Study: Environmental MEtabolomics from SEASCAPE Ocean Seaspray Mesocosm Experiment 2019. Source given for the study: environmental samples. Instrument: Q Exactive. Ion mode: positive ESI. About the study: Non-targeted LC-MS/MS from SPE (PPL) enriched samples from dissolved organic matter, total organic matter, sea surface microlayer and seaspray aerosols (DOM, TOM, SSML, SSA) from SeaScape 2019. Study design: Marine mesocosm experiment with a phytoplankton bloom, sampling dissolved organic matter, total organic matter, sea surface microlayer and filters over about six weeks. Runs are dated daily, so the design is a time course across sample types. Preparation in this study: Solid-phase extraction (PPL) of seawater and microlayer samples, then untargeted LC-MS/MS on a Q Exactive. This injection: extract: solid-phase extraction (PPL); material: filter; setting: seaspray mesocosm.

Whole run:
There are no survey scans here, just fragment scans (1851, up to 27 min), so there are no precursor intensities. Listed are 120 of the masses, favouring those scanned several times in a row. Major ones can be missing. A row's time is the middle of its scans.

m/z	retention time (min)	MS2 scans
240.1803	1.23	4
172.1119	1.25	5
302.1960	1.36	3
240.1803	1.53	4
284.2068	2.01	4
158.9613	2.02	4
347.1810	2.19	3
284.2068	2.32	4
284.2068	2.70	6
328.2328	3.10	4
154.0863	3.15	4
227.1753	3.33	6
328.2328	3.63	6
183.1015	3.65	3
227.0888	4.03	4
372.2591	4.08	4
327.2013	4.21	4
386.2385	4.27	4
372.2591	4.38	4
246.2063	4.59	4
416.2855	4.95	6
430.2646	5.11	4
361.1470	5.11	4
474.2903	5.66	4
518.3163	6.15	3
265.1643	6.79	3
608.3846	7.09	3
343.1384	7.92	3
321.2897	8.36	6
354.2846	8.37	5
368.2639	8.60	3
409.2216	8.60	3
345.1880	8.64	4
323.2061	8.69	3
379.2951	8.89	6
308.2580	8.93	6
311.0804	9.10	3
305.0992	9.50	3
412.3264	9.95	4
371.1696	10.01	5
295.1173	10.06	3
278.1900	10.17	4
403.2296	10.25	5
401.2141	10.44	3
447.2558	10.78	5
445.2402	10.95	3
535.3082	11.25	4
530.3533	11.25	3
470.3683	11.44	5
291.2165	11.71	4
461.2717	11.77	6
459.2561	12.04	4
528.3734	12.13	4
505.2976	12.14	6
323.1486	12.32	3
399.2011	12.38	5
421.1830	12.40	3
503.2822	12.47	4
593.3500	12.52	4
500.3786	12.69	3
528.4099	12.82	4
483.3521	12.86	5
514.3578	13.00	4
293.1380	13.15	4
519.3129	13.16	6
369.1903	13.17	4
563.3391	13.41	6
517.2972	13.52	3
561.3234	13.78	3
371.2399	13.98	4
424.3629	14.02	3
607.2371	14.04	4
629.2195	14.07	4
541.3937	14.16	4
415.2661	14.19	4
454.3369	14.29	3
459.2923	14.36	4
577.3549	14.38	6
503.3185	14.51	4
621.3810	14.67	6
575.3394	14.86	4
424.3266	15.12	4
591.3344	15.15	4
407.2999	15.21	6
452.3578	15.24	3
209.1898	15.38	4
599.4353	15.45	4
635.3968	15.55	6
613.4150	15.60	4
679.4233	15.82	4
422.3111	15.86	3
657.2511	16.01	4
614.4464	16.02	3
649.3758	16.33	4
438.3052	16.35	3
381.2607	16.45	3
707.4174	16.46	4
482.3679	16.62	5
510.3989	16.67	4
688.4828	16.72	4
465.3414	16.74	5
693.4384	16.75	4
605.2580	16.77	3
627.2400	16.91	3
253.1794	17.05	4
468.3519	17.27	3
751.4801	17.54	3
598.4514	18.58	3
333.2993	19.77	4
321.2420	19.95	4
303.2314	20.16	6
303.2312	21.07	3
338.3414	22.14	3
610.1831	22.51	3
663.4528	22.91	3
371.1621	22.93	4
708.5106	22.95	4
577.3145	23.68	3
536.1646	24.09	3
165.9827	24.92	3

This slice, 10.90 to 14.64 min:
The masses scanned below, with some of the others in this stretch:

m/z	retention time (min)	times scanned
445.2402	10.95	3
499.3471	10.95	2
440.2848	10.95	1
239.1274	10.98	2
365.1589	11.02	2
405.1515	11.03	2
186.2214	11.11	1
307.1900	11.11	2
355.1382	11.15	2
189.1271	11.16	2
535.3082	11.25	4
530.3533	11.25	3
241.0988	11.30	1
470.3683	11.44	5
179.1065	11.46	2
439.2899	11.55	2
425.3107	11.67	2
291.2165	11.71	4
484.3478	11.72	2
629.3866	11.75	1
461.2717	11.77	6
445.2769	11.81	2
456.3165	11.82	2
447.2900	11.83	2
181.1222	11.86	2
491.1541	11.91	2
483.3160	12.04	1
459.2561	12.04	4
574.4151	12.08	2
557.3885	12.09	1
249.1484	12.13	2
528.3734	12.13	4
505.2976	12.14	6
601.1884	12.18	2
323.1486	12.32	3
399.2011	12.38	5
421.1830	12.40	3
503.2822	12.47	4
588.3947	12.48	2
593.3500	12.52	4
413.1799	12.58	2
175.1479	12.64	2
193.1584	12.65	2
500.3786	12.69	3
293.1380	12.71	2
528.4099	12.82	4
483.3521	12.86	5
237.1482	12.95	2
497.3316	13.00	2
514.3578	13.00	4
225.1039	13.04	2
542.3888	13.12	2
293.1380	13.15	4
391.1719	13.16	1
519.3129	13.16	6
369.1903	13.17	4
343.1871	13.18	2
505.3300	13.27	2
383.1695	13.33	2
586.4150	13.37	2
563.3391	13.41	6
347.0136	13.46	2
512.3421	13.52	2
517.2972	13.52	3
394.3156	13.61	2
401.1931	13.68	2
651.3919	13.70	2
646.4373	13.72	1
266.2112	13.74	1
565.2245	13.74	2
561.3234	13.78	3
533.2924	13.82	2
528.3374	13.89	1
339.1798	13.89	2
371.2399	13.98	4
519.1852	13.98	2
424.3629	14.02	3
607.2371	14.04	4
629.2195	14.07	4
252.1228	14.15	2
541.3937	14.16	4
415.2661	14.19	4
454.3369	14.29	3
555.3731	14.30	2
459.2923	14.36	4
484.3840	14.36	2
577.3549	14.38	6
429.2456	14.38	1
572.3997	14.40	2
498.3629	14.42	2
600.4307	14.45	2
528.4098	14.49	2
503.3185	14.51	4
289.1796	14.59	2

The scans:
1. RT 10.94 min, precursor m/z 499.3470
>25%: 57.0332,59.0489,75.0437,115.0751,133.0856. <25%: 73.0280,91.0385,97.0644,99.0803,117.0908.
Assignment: C24H51O10+; most likely C24H50O10 as [M+H]+. No structure assigned.

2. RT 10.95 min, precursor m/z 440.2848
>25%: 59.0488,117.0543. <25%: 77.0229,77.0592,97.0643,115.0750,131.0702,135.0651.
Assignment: C20H42NO9+; most likely C20H38O9 as [M+NH4]+. No structure assigned.

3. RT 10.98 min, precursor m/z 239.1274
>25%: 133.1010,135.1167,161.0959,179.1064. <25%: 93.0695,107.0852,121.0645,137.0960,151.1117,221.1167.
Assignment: Fragment formulas: 179.1064 C11H15O2+, 161.0959 C11H13O+, 133.1010 C10H13+. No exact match. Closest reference: Loliolide, CC1(C)CC(O)CC2(C)OC(=O)C=C12 ([M+H]+ 197.1172), shifted by +42.0106 (+C2H2O). Ion C13H19O4+, neutral C13H18O4. Suggests an acetyl group added.

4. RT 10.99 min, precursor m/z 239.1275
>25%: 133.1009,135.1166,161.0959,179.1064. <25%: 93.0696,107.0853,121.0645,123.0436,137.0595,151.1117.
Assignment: C13H19O4+; most likely C13H18O4 as [M+H]+. No structure assigned.
Ranked candidates for C13H18O4 [M+H]+:
CC(=O)OC1CC(C)(C)C2=CC(=O)OC2(C)C1 (in silico), p=0.17
CC(=O)OC1CCC2(C)OC(=O)C=C2C1(C)C, p=0.08
something else, p=0.75

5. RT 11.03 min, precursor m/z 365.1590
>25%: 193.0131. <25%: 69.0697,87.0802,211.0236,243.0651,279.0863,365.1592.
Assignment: Fragment formulas: 279.0863 C14H15O6+, 193.0131 C9H5O5+, 69.0697 C5H9+. Best ion formula, uncertain: C19H25O7+.

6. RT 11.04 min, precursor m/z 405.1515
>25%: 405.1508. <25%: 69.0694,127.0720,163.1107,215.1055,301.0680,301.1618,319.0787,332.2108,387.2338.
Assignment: C19H26NaO8+; most likely C19H26O8 as [M+Na]+. No structure assigned.

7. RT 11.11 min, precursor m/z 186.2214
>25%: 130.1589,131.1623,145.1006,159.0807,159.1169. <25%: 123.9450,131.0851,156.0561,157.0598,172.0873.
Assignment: Mass differences fit C4H8 to 130.1589. Composition C12H28N+; not identified further. Much of the strong signal is not assigned to this ion.

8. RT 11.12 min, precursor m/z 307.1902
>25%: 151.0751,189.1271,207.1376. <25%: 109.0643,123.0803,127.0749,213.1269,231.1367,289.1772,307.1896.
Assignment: Peaks explained: 207.1376 C13H19O2+, 189.1271 C13H17O+, 151.0751 C9H11O2+, 123.0803 C8H11O+. Composition C18H27O4+; not identified further.

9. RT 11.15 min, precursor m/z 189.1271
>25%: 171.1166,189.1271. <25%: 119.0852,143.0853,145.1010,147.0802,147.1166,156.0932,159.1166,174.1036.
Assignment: Composition C13H17O+; not identified further.

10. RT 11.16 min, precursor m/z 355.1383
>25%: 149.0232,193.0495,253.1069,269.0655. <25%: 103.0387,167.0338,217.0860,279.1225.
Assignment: C17H23O8+; most likely C17H22O8 as [M+H]+. No structure assigned.

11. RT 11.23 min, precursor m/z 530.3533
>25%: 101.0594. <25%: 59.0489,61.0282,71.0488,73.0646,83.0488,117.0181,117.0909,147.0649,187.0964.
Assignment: Fragments: 147.0649 C6H11O4+, 101.0594 C5H9O2+, 59.0489 C3H7O+. C24H52NO11+; most likely C24H48O11 as [M+NH4]+. No structure assigned.

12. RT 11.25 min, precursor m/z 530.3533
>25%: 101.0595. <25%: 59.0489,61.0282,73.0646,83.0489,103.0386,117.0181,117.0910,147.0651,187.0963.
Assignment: Assigned ions: 187.0963 C9H15O4+, 147.0651 C6H11O4+, 117.0181 C4H5O4+, 101.0595 C5H9O2+, 83.0489 C5H7O+, 59.0489 C3H7O+. C24H52NO11+; most likely C24H48O11 as [M+NH4]+. No structure assigned.

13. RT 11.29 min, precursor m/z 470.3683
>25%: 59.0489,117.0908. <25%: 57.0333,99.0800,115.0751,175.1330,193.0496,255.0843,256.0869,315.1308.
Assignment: C23H52NO8+; most likely C23H48O8 as [M+NH4]+. No structure assigned.
Ranked candidates for C23H48O8 [M+NH4]+:
CCOCC(C)OCC(C)OCC(C)OCC(C)OCC(C)OCC(C)OCC(C)O, p=0.19
CCOC(C)COC(C)COC(C)COC(C)COC(C)COC(C)COC(C)CO, p=0.18
something else, p=0.63

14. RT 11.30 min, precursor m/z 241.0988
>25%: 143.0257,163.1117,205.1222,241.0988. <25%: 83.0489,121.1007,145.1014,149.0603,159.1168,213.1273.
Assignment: C13H18ClO2+; most likely C13H17ClO2 as [M+H]+. No structure assigned.

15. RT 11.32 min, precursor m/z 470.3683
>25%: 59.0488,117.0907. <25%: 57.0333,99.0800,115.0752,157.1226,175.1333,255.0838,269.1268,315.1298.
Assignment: C23H52NO8+; most likely C23H48O8 as [M+NH4]+. No structure assigned.
Ranked candidates for C23H48O8 [M+NH4]+:
CCOCC(C)OCC(C)OCC(C)OCC(C)OCC(C)OCC(C)OCC(C)O, p=0.19
CCOC(C)COC(C)COC(C)COC(C)COC(C)COC(C)COC(C)CO, p=0.18
something else, p=0.63

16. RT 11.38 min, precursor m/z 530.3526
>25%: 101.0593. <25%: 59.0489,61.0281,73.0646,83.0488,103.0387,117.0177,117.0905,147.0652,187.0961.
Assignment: C24H52NO11+; most likely C24H48O11 as [M+NH4]+. No structure assigned.

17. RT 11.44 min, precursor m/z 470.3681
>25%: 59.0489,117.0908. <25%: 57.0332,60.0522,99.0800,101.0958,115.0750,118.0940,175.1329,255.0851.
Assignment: C23H52NO8+; most likely C23H48O8 as [M+NH4]+. No structure assigned.
Ranked candidates for C23H48O8 [M+NH4]+:
CCOCC(C)OCC(C)OCC(C)OCC(C)OCC(C)OCC(C)OCC(C)O, p=0.19
CCOC(C)COC(C)COC(C)COC(C)COC(C)COC(C)COC(C)CO, p=0.18
something else, p=0.63

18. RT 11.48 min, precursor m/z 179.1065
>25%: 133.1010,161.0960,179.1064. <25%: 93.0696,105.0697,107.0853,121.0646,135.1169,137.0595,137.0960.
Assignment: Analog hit: Loliolide | CC1(C)CC(O)CC2(C)OC(=O)C=C12 | [M+H]+ | delta -18.0106 | -H2O. Ion formula C11H15O2+. Most simply water lost: an anhydro form, or an in-source dehydration ion of the same compound, position undetermined. The formula is firmer than the structure.

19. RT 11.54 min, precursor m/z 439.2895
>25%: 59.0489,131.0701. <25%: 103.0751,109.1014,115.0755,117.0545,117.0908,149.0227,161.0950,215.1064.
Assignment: C21H43O9+; most likely C21H42O9 as [M+H]+. No structure assigned.
Ranked candidates for C21H42O9 [M+H]+:
CC(O)COC(C)COC(C)COC(C)COC(C)COC(C)COC(C)C(=O)O (in silico), p=0.17
CC(O)COC(C)COC(C)COC(C)COC(C)COC(C)COCCC(=O)O, p=0.08
something else, p=0.75

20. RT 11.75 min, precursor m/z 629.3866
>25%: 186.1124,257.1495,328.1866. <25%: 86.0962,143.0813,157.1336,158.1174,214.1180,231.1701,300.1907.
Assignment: Low-mass fragments fit 157.1336 C8H17N2O+, 86.0962 C5H12N+. Candidate ion formulas, none certain: C29H53N6O9+, score 0.30; C32H54N4NaO7+, score 0.12.

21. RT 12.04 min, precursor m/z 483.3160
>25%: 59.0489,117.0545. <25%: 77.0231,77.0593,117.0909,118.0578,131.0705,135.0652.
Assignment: Best ion formula, uncertain: C23H47O10+.
Ranked candidates for C23H46O10 [M+H]+:
CC(CO)OCC(C)OCC(C)OCC(C)OCC(C)OCC(C)OCC(C)OCC(=O)O (in silico), p=0.09
CC(O)COC(C)COC(C)COC(C)COC(C)COC(C)COC(C)COCC(=O)O (in silico), p=0.03
something else, p=0.88

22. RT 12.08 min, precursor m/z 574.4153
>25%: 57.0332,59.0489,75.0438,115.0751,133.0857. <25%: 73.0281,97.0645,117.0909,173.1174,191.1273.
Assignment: C27H60NO11+; most likely C27H56O11 as [M+NH4]+. No structure assigned.

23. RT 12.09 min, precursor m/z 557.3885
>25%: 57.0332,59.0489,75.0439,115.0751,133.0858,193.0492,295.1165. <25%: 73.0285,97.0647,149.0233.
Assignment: Appears at about the same time as scan 22, and the two masses fit one molecule, C27H56O11, as [M+NH4]+ there and [M+H]+ here. The ion is then C27H57O11+.

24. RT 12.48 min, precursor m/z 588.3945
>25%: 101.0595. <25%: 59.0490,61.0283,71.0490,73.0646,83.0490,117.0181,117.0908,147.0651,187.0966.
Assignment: C27H58NO12+; most likely C27H54O12 as [M+NH4]+. No structure assigned.

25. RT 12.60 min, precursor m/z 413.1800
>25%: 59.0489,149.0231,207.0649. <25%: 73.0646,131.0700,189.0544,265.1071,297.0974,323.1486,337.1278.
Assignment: C20H29O9+; most likely C20H28O9 as [M+H]+. No structure assigned.

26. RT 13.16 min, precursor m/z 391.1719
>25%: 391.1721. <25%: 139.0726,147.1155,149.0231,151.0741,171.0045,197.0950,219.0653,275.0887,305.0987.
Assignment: Fragments: 275.0887 C13H16NaO5+, 149.0231 C8H5O3+, 139.0726 C6H12NaO2+. C19H28NaO7+; most likely C19H28O7 as [M+Na]+. No structure assigned. Class: Benzene and substituted derivatives.

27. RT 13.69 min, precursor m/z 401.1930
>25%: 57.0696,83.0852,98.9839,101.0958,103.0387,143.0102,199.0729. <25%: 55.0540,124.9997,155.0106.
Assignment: C16H34O9P+; most likely C16H33O9P as [M+H]+. No structure assigned.
Ranked candidates for C16H33O9P [M+H]+:
CCCCOCCOP(=O)(OCCOCCCC)OCCOCC(=O)O (in silico), p=0.19
something else, p=0.81

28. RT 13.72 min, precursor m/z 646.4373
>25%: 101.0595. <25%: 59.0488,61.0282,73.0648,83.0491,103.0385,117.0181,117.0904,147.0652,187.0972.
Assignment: Low-mass fragments fit 147.0652 C6H11O4+, 117.0181 C4H5O4+, 101.0595 C5H9O2+, 83.0491 C5H7O+, 59.0488 C3H7O+.

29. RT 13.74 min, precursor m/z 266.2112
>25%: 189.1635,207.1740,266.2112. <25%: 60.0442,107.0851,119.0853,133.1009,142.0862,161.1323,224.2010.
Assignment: Composition C16H28NO2+; not identified further.

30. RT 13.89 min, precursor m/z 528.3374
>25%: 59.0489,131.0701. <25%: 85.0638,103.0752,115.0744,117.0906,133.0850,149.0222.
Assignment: Peaks explained: 131.0701 C6H11O3+, 117.0906 C6H13O2+, 103.0752 C5H11O2+, 59.0489 C3H7O+. C24H50NO11+; most likely C24H46O11 as [M+NH4]+. No structure assigned.

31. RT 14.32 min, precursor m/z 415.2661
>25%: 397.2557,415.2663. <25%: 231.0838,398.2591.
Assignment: C20H40NaO7+; most likely C20H40O7 as [M+Na]+. No structure assigned.

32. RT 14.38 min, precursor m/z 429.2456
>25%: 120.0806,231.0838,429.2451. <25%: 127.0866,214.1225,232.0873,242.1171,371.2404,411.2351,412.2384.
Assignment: Mass differences fit H2O to 411.2351. Low-mass fragments fit 127.0866 C6H11N2O+, 120.0806 C8H10N+. Commonly read as 120.0806 (phenylalanine immonium), though other structures fit.

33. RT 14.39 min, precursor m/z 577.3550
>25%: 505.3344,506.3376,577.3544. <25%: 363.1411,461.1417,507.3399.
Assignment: C27H54NaO11+; most likely C27H54O11 as [M+Na]+. No structure assigned. A better scan would help confirm this.
Ranked candidates for C27H54O11 [M+Na]+:
CC(O)COC(C)COC(C)COC(C)COC(C)COC(C)COC(C)COC(C)COCCC(=O)O, p=0.23
CCCCCCCCOCCOCCOCCOCCOCCOCCOCCOCCOCCC(=O)O, p=0.22
something else, p=0.55

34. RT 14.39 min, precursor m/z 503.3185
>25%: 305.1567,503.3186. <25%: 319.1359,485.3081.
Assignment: Mass differences fit H2O to 485.3081. C24H48NaO9+; most likely C24H48O9 as [M+Na]+. No structure assigned. A better scan would help confirm this.

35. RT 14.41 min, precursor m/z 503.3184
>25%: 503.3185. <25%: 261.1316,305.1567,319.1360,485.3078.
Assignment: Mass differences fit H2O to 485.3078. C24H48NaO9+; most likely C24H48O9 as [M+Na]+. No structure assigned. A better scan would help confirm this.

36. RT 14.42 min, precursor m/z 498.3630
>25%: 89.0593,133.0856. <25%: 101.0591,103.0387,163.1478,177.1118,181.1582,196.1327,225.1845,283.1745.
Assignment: Assigned product ions: 225.1845 C14H25O2+, 163.1478 C12H19+, 133.0856 C6H13O3+, 89.0593 C4H9O2+. C24H52NO9+; most likely C24H48O9 as [M+NH4]+. No structure assigned.

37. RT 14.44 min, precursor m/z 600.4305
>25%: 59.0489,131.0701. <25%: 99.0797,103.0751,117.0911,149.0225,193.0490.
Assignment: C29H62NO11+; most likely C29H58O11 as [M+NH4]+. No structure assigned.

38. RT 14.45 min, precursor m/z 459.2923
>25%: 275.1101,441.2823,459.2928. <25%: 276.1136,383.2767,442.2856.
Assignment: Mass differences fit H2O to 441.2823. C22H44NaO8+; most likely C22H44O8 as [M+Na]+. No structure assigned.

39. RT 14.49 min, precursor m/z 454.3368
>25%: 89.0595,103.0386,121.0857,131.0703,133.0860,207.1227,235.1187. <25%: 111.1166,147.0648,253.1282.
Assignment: Appears at about the same time as scan 38, and together they fit one molecule, C22H44O8, as [M+Na]+ there and [M+NH4]+ here. That would make the ion C22H48NO8+.
Ranked candidates for C22H44O8 [M+NH4]+:
O=C(COCCOCCOCCOCCO)OCCCCCCCCCCCCO (in silico), p=0.14
something else, p=0.86

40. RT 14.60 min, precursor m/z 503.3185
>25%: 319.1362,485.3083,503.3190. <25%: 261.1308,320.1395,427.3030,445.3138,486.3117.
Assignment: Mass differences fit H2O to 485.3083. C24H48NaO9+; most likely C24H48O9 as [M+Na]+. No structure assigned.

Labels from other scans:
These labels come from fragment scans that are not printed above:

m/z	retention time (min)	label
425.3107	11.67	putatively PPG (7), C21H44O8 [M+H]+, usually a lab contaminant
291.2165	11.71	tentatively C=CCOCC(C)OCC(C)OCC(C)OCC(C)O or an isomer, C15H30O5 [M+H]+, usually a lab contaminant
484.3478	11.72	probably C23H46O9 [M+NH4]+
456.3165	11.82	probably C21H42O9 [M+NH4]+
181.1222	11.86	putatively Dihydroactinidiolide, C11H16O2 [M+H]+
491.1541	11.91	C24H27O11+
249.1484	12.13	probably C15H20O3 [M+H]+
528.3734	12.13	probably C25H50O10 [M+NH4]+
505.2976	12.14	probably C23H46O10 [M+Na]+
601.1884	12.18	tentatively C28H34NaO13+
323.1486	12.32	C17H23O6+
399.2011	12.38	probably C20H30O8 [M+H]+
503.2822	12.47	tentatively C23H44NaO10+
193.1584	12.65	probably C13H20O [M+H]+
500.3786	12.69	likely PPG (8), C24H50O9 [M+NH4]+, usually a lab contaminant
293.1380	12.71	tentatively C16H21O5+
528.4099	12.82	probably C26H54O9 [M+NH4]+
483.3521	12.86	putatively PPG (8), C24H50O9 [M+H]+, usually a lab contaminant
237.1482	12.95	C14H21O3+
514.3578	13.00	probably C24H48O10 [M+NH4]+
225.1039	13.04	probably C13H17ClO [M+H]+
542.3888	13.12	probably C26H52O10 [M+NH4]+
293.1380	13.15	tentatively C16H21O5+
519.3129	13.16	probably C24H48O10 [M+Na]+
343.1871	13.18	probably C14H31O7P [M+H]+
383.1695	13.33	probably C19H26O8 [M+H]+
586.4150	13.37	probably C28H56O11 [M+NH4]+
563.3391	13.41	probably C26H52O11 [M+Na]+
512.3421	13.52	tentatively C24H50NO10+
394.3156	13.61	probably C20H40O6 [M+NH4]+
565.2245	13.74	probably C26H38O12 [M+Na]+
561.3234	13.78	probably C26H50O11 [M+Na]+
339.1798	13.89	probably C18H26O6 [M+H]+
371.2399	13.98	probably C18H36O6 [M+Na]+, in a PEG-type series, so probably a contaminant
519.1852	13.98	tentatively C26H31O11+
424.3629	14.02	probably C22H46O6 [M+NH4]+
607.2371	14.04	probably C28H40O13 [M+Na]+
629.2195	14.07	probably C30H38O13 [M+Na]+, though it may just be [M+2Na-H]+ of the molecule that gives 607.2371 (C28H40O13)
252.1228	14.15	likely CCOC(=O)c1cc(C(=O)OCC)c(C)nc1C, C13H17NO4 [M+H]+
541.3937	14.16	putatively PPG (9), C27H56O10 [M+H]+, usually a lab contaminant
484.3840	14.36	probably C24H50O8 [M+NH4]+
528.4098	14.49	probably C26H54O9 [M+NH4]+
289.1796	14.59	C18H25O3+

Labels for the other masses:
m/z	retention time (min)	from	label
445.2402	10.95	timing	probably [M+Na]+ of the molecule that gives 440.2848 (C20H38O9)
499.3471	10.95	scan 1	probably C24H50O10 [M+H]+
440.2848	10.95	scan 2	probably C20H38O9 [M+NH4]+
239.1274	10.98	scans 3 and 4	probably C13H18O4 [M+H]+
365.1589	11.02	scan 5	tentatively C19H25O7+
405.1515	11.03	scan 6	probably C19H26O8 [M+Na]+
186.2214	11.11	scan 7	probably C12H28N+ (the spectrum may be mixed)
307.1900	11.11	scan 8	C18H27O4+
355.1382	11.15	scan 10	probably C17H22O8 [M+H]+
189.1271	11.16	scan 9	C13H17O+
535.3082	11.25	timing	probably [M+Na]+ of the molecule that gives 530.3533 (C24H48O11)
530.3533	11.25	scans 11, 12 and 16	probably C24H48O11 [M+NH4]+
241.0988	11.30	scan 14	probably C13H17ClO2 [M+H]+
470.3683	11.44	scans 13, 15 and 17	probably C23H48O8 [M+NH4]+
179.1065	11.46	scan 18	C11H15O2+
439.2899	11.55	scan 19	probably C21H42O9 [M+H]+
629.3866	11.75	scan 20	unknown
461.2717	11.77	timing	probably [M+Na]+ of the molecule that gives 456.3165 (C21H42O9)
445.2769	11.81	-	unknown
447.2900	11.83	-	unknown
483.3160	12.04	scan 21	tentatively C23H47O10+
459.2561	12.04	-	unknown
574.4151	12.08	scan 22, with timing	probably [M+NH4]+ of the molecule that gives 557.3885 (C27H56O11)
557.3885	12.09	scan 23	probably C27H56O11 [M+H]+
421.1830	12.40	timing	probably [M+Na]+ of the molecule that gives 399.2011 (C20H30O8)
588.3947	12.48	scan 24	probably C27H54O12 [M+NH4]+
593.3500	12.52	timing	probably [M+Na]+ of the molecule that gives 588.3947 (C27H54O12)
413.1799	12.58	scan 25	probably C20H28O9 [M+H]+
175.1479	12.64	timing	probably [M+H-H2O]+ of the molecule that gives 193.1584 (C13H20O)
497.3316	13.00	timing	probably [M+H]+ of the molecule that gives 514.3578 (C24H48O10)
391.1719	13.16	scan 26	probably C19H28O7 [M+Na]+
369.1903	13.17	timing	probably [M+H]+ of the molecule that gives 391.1719 (C19H28O7)
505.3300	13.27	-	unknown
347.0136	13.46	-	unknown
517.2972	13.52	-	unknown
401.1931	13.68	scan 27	probably C16H33O9P [M+H]+
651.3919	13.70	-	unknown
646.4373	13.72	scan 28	unknown
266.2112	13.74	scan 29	C16H28NO2+
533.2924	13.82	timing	probably [M+Na]+ of the molecule that gives 528.3374 (C24H46O11)
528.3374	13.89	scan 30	probably C24H46O11 [M+NH4]+
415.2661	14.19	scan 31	probably C20H40O7 [M+Na]+, in a PEG-type series, so probably a contaminant
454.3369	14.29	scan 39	probably C22H44O8 [M+NH4]+
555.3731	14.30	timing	probably [M+H]+ of the molecule that gives 577.3549 (C27H54O11)
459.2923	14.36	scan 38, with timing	probably [M+Na]+ of the molecule that gives 454.3369 (C22H44O8)
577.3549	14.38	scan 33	probably C27H54O11 [M+Na]+
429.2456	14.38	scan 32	unknown
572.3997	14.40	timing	probably [M+NH4]+ of the molecule that gives 577.3549 (C27H54O11)
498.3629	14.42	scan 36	probably C24H48O9 [M+NH4]+
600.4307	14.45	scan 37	probably C29H58O11 [M+NH4]+
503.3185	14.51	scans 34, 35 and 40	probably C24H48O9 [M+Na]+, in a PEG-type series, so probably a contaminant

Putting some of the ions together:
- At 10.95 min, 2 masses probably come from one molecule, C20H38O9: 440.2848 [M+NH4]+ and 445.2402 [M+Na]+.
- At 11.25 min, 2 masses probably come from one molecule, C24H48O11: 530.3533 [M+NH4]+ and 535.3082 [M+Na]+.
- At 11.82 min, 2 masses probably come from one molecule, C21H42O9: 456.3165 [M+NH4]+ and 461.2717 [M+Na]+.
- At 12.09 min, 2 masses probably come from one molecule, C27H56O11: 557.3885 [M+H]+ and 574.4151 [M+NH4]+.
- At 12.38 min, 2 masses probably come from one molecule, C20H30O8: 399.2011 [M+H]+ and 421.1830 [M+Na]+.
- At 12.48 min, 2 masses probably come from one molecule, C27H54O12: 588.3947 [M+NH4]+ and 593.3500 [M+Na]+.
- At 12.65 min, 2 masses probably come from one molecule, C13H20O: 193.1584 [M+H]+ and 175.1479 [M+H-H2O]+.
- At 13.00 min, 2 masses probably come from one molecule, C24H48O10: 514.3578 [M+NH4]+ and 497.3316 [M+H]+.
- At 13.16 min, 2 masses probably come from one molecule, C19H28O7: 391.1719 [M+Na]+ and 369.1903 [M+H]+.
- At 13.89 min, 2 masses probably come from one molecule, C24H46O11: 528.3374 [M+NH4]+ and 533.2924 [M+Na]+.
- At 14.29 min, 2 masses probably come from one molecule, C22H44O8: 454.3369 [M+NH4]+ and 459.2923 [M+Na]+.
- At 14.38 min, 3 masses probably come from one molecule, C27H54O11: 577.3549 [M+Na]+, 555.3731 [M+H]+ and 572.3997 [M+NH4]+.